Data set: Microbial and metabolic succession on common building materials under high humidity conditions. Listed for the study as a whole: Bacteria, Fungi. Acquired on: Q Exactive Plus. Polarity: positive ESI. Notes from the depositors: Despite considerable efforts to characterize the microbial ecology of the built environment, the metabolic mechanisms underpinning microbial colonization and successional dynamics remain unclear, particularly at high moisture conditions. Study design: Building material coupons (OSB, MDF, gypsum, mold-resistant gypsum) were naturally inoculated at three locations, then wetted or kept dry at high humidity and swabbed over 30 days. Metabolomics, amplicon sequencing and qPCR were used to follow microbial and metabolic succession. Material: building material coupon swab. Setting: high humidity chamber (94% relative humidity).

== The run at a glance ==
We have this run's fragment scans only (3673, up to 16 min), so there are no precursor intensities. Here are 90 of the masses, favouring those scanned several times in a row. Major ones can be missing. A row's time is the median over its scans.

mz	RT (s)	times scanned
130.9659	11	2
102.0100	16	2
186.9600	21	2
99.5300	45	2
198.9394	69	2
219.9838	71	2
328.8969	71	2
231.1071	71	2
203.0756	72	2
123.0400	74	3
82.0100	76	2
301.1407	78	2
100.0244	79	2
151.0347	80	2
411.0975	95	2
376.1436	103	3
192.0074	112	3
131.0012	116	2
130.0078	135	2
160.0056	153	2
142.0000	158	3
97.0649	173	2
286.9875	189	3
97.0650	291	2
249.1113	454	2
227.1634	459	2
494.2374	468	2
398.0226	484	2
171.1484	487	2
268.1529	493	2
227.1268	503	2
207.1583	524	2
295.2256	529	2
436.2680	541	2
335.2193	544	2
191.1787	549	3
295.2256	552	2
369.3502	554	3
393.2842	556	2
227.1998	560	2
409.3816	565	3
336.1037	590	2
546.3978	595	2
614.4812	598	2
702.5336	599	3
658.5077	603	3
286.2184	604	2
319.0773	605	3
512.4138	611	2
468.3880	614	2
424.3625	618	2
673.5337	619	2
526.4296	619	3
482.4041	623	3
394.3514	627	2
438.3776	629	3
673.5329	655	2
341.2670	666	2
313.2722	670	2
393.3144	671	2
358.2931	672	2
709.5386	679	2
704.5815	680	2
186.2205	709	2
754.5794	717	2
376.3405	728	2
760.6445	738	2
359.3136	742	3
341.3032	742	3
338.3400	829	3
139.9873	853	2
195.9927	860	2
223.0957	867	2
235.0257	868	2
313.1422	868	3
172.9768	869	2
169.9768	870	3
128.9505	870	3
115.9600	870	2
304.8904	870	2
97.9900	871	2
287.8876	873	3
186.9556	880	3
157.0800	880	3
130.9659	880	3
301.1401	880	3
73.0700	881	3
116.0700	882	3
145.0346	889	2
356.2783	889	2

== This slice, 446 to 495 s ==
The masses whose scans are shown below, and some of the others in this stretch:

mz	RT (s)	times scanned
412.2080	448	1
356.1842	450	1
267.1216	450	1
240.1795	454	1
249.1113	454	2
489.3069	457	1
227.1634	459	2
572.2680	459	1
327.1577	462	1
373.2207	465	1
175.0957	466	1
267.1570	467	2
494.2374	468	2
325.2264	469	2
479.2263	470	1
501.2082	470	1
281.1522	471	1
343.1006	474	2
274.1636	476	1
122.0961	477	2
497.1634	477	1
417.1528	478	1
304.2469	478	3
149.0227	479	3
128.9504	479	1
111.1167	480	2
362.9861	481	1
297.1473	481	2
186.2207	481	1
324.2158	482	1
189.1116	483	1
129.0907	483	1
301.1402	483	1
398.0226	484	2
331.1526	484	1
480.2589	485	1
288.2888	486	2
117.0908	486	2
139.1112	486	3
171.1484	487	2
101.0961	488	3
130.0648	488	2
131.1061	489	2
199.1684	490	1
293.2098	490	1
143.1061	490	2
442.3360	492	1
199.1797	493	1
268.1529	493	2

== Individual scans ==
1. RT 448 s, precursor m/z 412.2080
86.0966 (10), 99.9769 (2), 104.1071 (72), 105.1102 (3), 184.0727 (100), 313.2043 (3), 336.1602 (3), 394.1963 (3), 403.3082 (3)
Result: Tentatively the lipid LPC 9:1;O (C17H34NO8P, [M+H]+). Estimated probability 0.73.
Fragment ions:
  86.0966 C5H12N+
  104.1071 C5H14NO+
  184.0727 C5H15NO4P+

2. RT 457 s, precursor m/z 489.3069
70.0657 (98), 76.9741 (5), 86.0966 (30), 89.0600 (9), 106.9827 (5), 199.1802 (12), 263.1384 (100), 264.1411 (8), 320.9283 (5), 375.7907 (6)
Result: C26H41N4O5+; most likely C26H40N4O5 as [M+H]+. No structure assigned. Estimated probability 0.98.
Candidates for C26H40N4O5 [M+H]+, with the chance of each:
  7% CCC(C)C(NC(=O)C(N)CC(C)C)C(=O)N1CCCC1C(=O)NC(Cc1ccccc1)C(=O)O (in silico)
  5% CC(C)CC(N)C(=O)NC(CC(C)C)C(=O)N1CCCC1C(=O)NC(Cc1ccccc1)C(=O)O (in silico)
  4% CCC(C)C(N)C(=O)NC(C(=O)N1CCCC1C(=O)NC(Cc1ccccc1)C(=O)O)C(C)CC (in silico)
  3% CCC(C)C(N)C(=O)NC(CC(C)C)C(=O)N1CCCC1C(=O)NC(Cc1ccccc1)C(=O)O (in silico)
  81% other
Fragment ions:
  70.0657 C4H8N+
  86.0966 C5H12N+
  199.1802 C11H23N2O+
  263.1384 C14H19N2O3+

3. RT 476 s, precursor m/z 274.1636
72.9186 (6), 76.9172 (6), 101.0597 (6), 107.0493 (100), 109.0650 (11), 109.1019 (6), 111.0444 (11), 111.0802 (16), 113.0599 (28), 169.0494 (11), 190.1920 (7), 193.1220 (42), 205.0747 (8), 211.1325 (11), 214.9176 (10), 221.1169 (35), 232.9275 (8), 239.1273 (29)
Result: C13H24NO5+; most likely C13H20O5 as [M+NH4]+. No structure assigned. Estimated probability 0.93.
Fragment ions:
  101.0597 C5H9O2+
  107.0493 C7H7O+
  109.0650 C7H9O+
  109.1019 C8H13+
  111.0444 C6H7O2+
  111.0802 C7H11O+
  113.0599 C6H9O2+
  193.1220 C12H17O2+
  211.1325 C12H19O3+ loss of CH5NO2
  221.1169 C13H17O3+ loss of 2 H2O + NH3
  239.1273 C13H19O4+ loss of H2O + NH3

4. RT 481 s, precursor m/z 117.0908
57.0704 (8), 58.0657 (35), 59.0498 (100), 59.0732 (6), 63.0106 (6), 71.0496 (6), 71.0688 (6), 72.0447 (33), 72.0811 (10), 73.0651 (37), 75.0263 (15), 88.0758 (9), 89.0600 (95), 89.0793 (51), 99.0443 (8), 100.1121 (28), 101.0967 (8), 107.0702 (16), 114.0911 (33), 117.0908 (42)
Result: Best ion formula, uncertain: C6H13O2+. Estimated probability 0.76.
Fragment ions:
  57.0704 C4H9+ loss of C2H4O2
  59.0498 C3H7O+ loss of C3H6O
  71.0496 C4H7O+ loss of C2H6O
  73.0651 C4H9O+ loss of C2H4O
  89.0600 C4H9O2+ loss of C2H4
  117.0908 precursor

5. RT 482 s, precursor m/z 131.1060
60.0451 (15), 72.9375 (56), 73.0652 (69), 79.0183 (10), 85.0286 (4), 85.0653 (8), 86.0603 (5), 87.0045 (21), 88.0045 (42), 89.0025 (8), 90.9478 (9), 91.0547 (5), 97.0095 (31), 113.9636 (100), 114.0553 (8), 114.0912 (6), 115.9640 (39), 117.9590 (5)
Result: C7H15O2+; most likely C7H14O2 as [M+H]+. No structure assigned. Much of the strong signal is not assigned to this ion.

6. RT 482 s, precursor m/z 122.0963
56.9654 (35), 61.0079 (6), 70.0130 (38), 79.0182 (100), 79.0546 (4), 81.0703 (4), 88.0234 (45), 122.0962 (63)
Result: The ion is C8H12N+. A better scan would help confirm this. Much of the strong signal is not assigned to this ion.

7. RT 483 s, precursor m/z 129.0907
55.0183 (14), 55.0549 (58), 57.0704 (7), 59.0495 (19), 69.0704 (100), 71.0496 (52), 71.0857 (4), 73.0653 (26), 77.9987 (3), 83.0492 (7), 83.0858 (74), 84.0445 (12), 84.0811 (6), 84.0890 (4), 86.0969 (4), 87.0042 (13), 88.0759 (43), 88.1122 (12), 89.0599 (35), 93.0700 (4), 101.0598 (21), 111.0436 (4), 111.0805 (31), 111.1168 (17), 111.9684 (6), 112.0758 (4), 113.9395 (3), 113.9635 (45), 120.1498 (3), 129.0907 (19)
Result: C7H13O2+; most likely C7H12O2 as [M+H]+. No structure assigned. Estimated probability 0.90.
Fragment ions:
  55.0183 C3H3O+ loss of C4H10O
  55.0549 C4H7+ loss of C3H6O2
  57.0704 C4H9+ loss of C3H4O2
  59.0495 C3H7O+ loss of C4H6O
  69.0704 C5H9+ loss of C2H4O2
  71.0496 C4H7O+ loss of C3H6O
  73.0653 C4H9O+ loss of C3H4O
  83.0492 C5H7O+ loss of C2H6O
  83.0858 C6H11+ loss of CH2O2
  93.0700 C7H9+ loss of 2 H2O
  101.0598 C5H9O2+ loss of C2H4
  111.0805 C7H11O+ loss of H2O
  129.0907 precursor

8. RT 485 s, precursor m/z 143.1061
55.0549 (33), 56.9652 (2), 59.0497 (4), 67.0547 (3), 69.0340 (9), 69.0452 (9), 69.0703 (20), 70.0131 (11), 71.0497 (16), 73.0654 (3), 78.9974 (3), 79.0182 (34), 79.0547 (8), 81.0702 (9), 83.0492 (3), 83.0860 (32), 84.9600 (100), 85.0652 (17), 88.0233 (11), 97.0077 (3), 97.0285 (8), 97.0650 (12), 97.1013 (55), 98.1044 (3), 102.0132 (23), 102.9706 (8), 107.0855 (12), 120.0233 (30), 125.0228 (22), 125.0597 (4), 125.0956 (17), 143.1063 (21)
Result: C8H15O2+; most likely C8H14O2 as [M+H]+. No structure assigned.

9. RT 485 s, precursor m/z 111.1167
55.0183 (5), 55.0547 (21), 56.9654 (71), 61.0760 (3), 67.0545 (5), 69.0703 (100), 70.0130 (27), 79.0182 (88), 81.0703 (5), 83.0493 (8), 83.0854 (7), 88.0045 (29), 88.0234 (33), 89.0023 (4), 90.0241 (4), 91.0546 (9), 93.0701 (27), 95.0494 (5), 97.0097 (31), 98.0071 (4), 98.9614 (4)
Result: The ion is C8H15+. A better scan would help confirm this. Much of the strong signal is not assigned to this ion.

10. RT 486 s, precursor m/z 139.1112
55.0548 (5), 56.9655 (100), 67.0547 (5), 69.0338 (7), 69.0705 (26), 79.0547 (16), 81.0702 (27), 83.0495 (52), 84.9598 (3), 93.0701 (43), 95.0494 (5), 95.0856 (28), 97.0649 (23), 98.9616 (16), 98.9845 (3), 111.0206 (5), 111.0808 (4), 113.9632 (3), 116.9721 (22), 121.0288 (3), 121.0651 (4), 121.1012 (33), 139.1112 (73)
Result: The ion is C9H15O+. Estimated probability 0.92.
Fragment ions:
  55.0548 C4H7+ loss of C5H8O
  67.0547 C5H7+ loss of C4H8O
  69.0338 C4H5O+ loss of C5H10
  69.0705 C5H9+ loss of C4H6O
  79.0547 C6H7+ loss of C3H8O
  81.0702 C6H9+ loss of C3H6O
  83.0495 C5H7O+ loss of C4H8
  93.0701 C7H9+ loss of C2H6O
  95.0494 C6H7O+ loss of C3H8
  95.0856 C7H11+ loss of C2H4O
  97.0649 C6H9O+ loss of C3H6
  121.1012 C9H13+ loss of H2O
  139.1112 precursor

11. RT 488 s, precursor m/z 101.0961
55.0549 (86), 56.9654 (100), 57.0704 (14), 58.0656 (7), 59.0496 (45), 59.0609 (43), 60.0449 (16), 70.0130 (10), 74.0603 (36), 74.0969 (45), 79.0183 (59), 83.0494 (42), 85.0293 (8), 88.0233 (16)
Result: Best ion formula, uncertain: C6H13O+. A better scan would help confirm this. Much of the strong signal is not assigned to this ion.

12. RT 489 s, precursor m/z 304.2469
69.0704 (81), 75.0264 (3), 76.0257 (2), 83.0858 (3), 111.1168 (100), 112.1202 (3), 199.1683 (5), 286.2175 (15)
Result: [M+NH4]+ of C16H30O4, probably 2,2,4-Trimethyl-1,3-pentadienol diisobutyrate, CC(C)C(=O)OCC(C)(C)C(OC(=O)C(C)C)C(C)C. Estimated probability 0.88. Class: Carboxylic acids and derivatives.
Candidates for C16H30O4 [M+NH4]+, with the chance of each:
  88% 2,2,4-Trimethyl-1,3-pentadienol diisobutyrate, CC(C)C(=O)OCC(C)(C)C(OC(=O)C(C)C)C(C)C
  12% other
Fragment ions:
  69.0704 C5H9+
  111.1168 C8H15+
  199.1683 C12H23O2+

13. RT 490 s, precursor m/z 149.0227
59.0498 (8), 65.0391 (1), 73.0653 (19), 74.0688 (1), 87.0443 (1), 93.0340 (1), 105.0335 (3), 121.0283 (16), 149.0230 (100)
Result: The ion is C8H5O3+. A better scan would help confirm this.

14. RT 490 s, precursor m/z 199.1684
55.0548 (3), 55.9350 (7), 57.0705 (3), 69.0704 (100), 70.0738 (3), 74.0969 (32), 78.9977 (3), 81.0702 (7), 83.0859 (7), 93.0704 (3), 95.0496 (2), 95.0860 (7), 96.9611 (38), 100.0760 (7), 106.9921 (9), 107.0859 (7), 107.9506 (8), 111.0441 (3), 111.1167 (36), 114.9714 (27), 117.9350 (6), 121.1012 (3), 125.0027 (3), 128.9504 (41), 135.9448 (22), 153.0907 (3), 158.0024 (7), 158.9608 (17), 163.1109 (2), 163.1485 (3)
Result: C12H23O2+; most likely C12H22O2 as [M+H]+. No structure assigned. Much of the strong signal is not assigned to this ion.

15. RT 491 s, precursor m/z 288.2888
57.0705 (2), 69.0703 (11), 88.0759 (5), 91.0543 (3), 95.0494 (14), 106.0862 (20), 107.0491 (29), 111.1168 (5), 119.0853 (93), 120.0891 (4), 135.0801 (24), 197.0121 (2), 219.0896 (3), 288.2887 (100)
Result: The ion is C17H38NO2+.

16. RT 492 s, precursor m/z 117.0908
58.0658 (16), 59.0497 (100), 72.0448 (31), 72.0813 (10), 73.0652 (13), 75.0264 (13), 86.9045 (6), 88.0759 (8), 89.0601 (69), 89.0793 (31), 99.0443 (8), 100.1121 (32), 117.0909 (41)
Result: Best ion formula, uncertain: C6H13O2+. Estimated probability 0.76.
Fragment ions:
  59.0497 C3H7O+ loss of C3H6O
  73.0652 C4H9O+ loss of C2H4O
  89.0601 C4H9O2+ loss of C2H4
  117.0909 precursor

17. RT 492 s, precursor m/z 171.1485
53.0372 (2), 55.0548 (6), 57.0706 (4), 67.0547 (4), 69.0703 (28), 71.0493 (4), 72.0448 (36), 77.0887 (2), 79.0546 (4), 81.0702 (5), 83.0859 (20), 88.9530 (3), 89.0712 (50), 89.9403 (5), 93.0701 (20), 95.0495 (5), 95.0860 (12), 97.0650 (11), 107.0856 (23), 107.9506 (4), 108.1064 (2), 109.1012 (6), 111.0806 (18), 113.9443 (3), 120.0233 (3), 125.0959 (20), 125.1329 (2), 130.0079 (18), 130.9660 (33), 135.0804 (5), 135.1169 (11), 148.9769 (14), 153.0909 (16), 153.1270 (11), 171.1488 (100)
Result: Tentatively 3-Cyclohexyl-1,1-dimethylurea, CN(C)C(=O)NC1CCCCC1 or a related isomer (C9H18N2O, [M+H]+). Estimated probability 0.53.
Candidates for C9H18N2O [M+H]+, with the chance of each:
  40% 3-Cyclohexyl-1,1-dimethylurea, CN(C)C(=O)NC1CCCCC1
  60% other
Fragment ions:
  55.0548 C4H7+
  57.0706 C4H9+
  67.0547 C5H7+
  69.0703 C5H9+
  71.0493 C4H7O+
  72.0448 C3H6NO+ loss of C6H13N
  79.0546 C6H7+
  81.0702 C6H9+ loss of C3H10N2O
  83.0859 C6H11+ loss of C3H8N2O
  89.0712 C3H9N2O+ loss of C6H10
  93.0701 C7H9+
  95.0860 C7H11+ loss of C2H8N2O
  97.0650 C6H9O+ loss of C3H10N2
  107.0856 C8H11+
  109.1012 C8H13+ loss of CH6N2O
  111.0806 C7H11O+ loss of C2H8N2
  125.0959 C8H13O+ loss of CH6N2
  171.1488 precursor

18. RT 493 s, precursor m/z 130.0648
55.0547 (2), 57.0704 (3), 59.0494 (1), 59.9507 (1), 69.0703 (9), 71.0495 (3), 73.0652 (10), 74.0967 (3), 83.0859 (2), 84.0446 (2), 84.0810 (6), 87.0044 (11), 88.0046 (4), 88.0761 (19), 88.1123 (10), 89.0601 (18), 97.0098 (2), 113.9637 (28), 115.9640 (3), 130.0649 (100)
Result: Best ion formula, uncertain: C9H8N+. The call may need more than this one scan.

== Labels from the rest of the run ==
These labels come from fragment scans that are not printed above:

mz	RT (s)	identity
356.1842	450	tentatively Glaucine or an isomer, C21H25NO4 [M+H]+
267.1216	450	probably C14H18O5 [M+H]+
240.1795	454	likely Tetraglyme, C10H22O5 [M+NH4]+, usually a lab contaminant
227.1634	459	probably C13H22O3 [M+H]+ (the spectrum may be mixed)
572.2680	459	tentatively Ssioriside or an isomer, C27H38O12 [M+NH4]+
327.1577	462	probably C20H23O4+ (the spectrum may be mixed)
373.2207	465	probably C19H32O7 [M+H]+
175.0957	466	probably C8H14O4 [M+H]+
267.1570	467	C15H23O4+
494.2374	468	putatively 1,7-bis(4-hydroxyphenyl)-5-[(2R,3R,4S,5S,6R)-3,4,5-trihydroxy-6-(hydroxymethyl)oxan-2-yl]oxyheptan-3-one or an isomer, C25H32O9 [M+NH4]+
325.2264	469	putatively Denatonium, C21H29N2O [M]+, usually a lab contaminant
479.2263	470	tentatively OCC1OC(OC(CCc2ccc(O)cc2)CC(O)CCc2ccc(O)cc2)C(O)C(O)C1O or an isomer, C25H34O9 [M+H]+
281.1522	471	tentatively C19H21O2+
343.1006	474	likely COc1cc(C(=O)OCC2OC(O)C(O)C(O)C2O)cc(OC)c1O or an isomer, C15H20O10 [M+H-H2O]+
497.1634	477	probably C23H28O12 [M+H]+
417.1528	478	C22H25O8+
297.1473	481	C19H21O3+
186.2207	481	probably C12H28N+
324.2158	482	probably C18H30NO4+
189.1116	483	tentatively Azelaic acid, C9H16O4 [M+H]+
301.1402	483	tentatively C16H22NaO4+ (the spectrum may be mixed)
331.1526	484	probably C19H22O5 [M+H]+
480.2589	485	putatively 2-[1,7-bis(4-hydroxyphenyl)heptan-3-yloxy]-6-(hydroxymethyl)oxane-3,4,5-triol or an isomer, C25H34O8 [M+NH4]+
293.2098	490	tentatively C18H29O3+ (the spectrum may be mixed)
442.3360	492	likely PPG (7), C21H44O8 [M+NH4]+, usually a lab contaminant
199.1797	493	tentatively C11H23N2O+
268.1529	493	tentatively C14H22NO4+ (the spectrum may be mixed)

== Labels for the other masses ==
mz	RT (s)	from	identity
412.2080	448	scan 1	tentatively LPC 9:1;O, C17H34NO8P [M+H]+
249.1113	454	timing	probably [M+H-H2O]+ of the molecule that gives 267.1216 (C14H18O5)
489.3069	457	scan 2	probably C26H40N4O5 [M+H]+
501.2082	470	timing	probably [M+Na]+ of the molecule that gives 479.2263 (C25H34O9)
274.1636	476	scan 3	probably C13H20O5 [M+NH4]+
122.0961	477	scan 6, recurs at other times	probably C8H12N+ (the spectrum may be mixed) (perhaps background, or a peak's tail)
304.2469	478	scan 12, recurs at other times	likely 2,2,4-Trimethyl-1,3-pentadienol diisobutyrate, C16H30O4 [M+NH4]+, usually a lab contaminant (perhaps background, or a peak's tail)
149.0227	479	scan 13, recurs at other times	probably C8H5O3+ (perhaps background, or a peak's tail)
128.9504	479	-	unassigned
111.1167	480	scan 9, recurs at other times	probably C8H15+ (the spectrum may be mixed) (perhaps background, or a peak's tail)
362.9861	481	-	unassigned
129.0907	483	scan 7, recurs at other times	probably C7H12O2 [M+H]+ (perhaps background, or a peak's tail)
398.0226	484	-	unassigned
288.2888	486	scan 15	probably C17H38NO2+
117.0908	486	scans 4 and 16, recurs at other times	tentatively C6H13O2+ (perhaps background, or a peak's tail)
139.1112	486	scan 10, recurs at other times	C9H15O+ (perhaps background, or a peak's tail)
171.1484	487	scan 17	tentatively 3-Cyclohexyl-1,1-dimethylurea or an isomer, C9H18N2O [M+H]+
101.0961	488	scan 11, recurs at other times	tentatively C6H13O+ (the spectrum may be mixed) (perhaps background, or a peak's tail)
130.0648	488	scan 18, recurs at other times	tentatively C9H8N+ (perhaps background, or a peak's tail)
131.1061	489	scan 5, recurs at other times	probably C7H14O2 [M+H]+ (the spectrum may be mixed) (perhaps background, or a peak's tail)
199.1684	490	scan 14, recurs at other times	probably C12H22O2 [M+H]+ (the spectrum may be mixed) (perhaps background, or a peak's tail)
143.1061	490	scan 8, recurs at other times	probably C8H14O2 [M+H]+ (perhaps background, or a peak's tail)

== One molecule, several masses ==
- At 450 s, 2 masses probably come from one molecule, C14H18O5: 267.1216 [M+H]+ and 249.1113 [M+H-H2O]+.
- At 470 s, 2 masses probably come from one molecule, tentatively OCC1OC(OC(CCc2ccc(O)cc2)CC(O)CCc2ccc(O)cc2)C(O)C(O)C1O or an isomer (C25H34O9): 479.2263 [M+H]+ and 501.2082 [M+Na]+.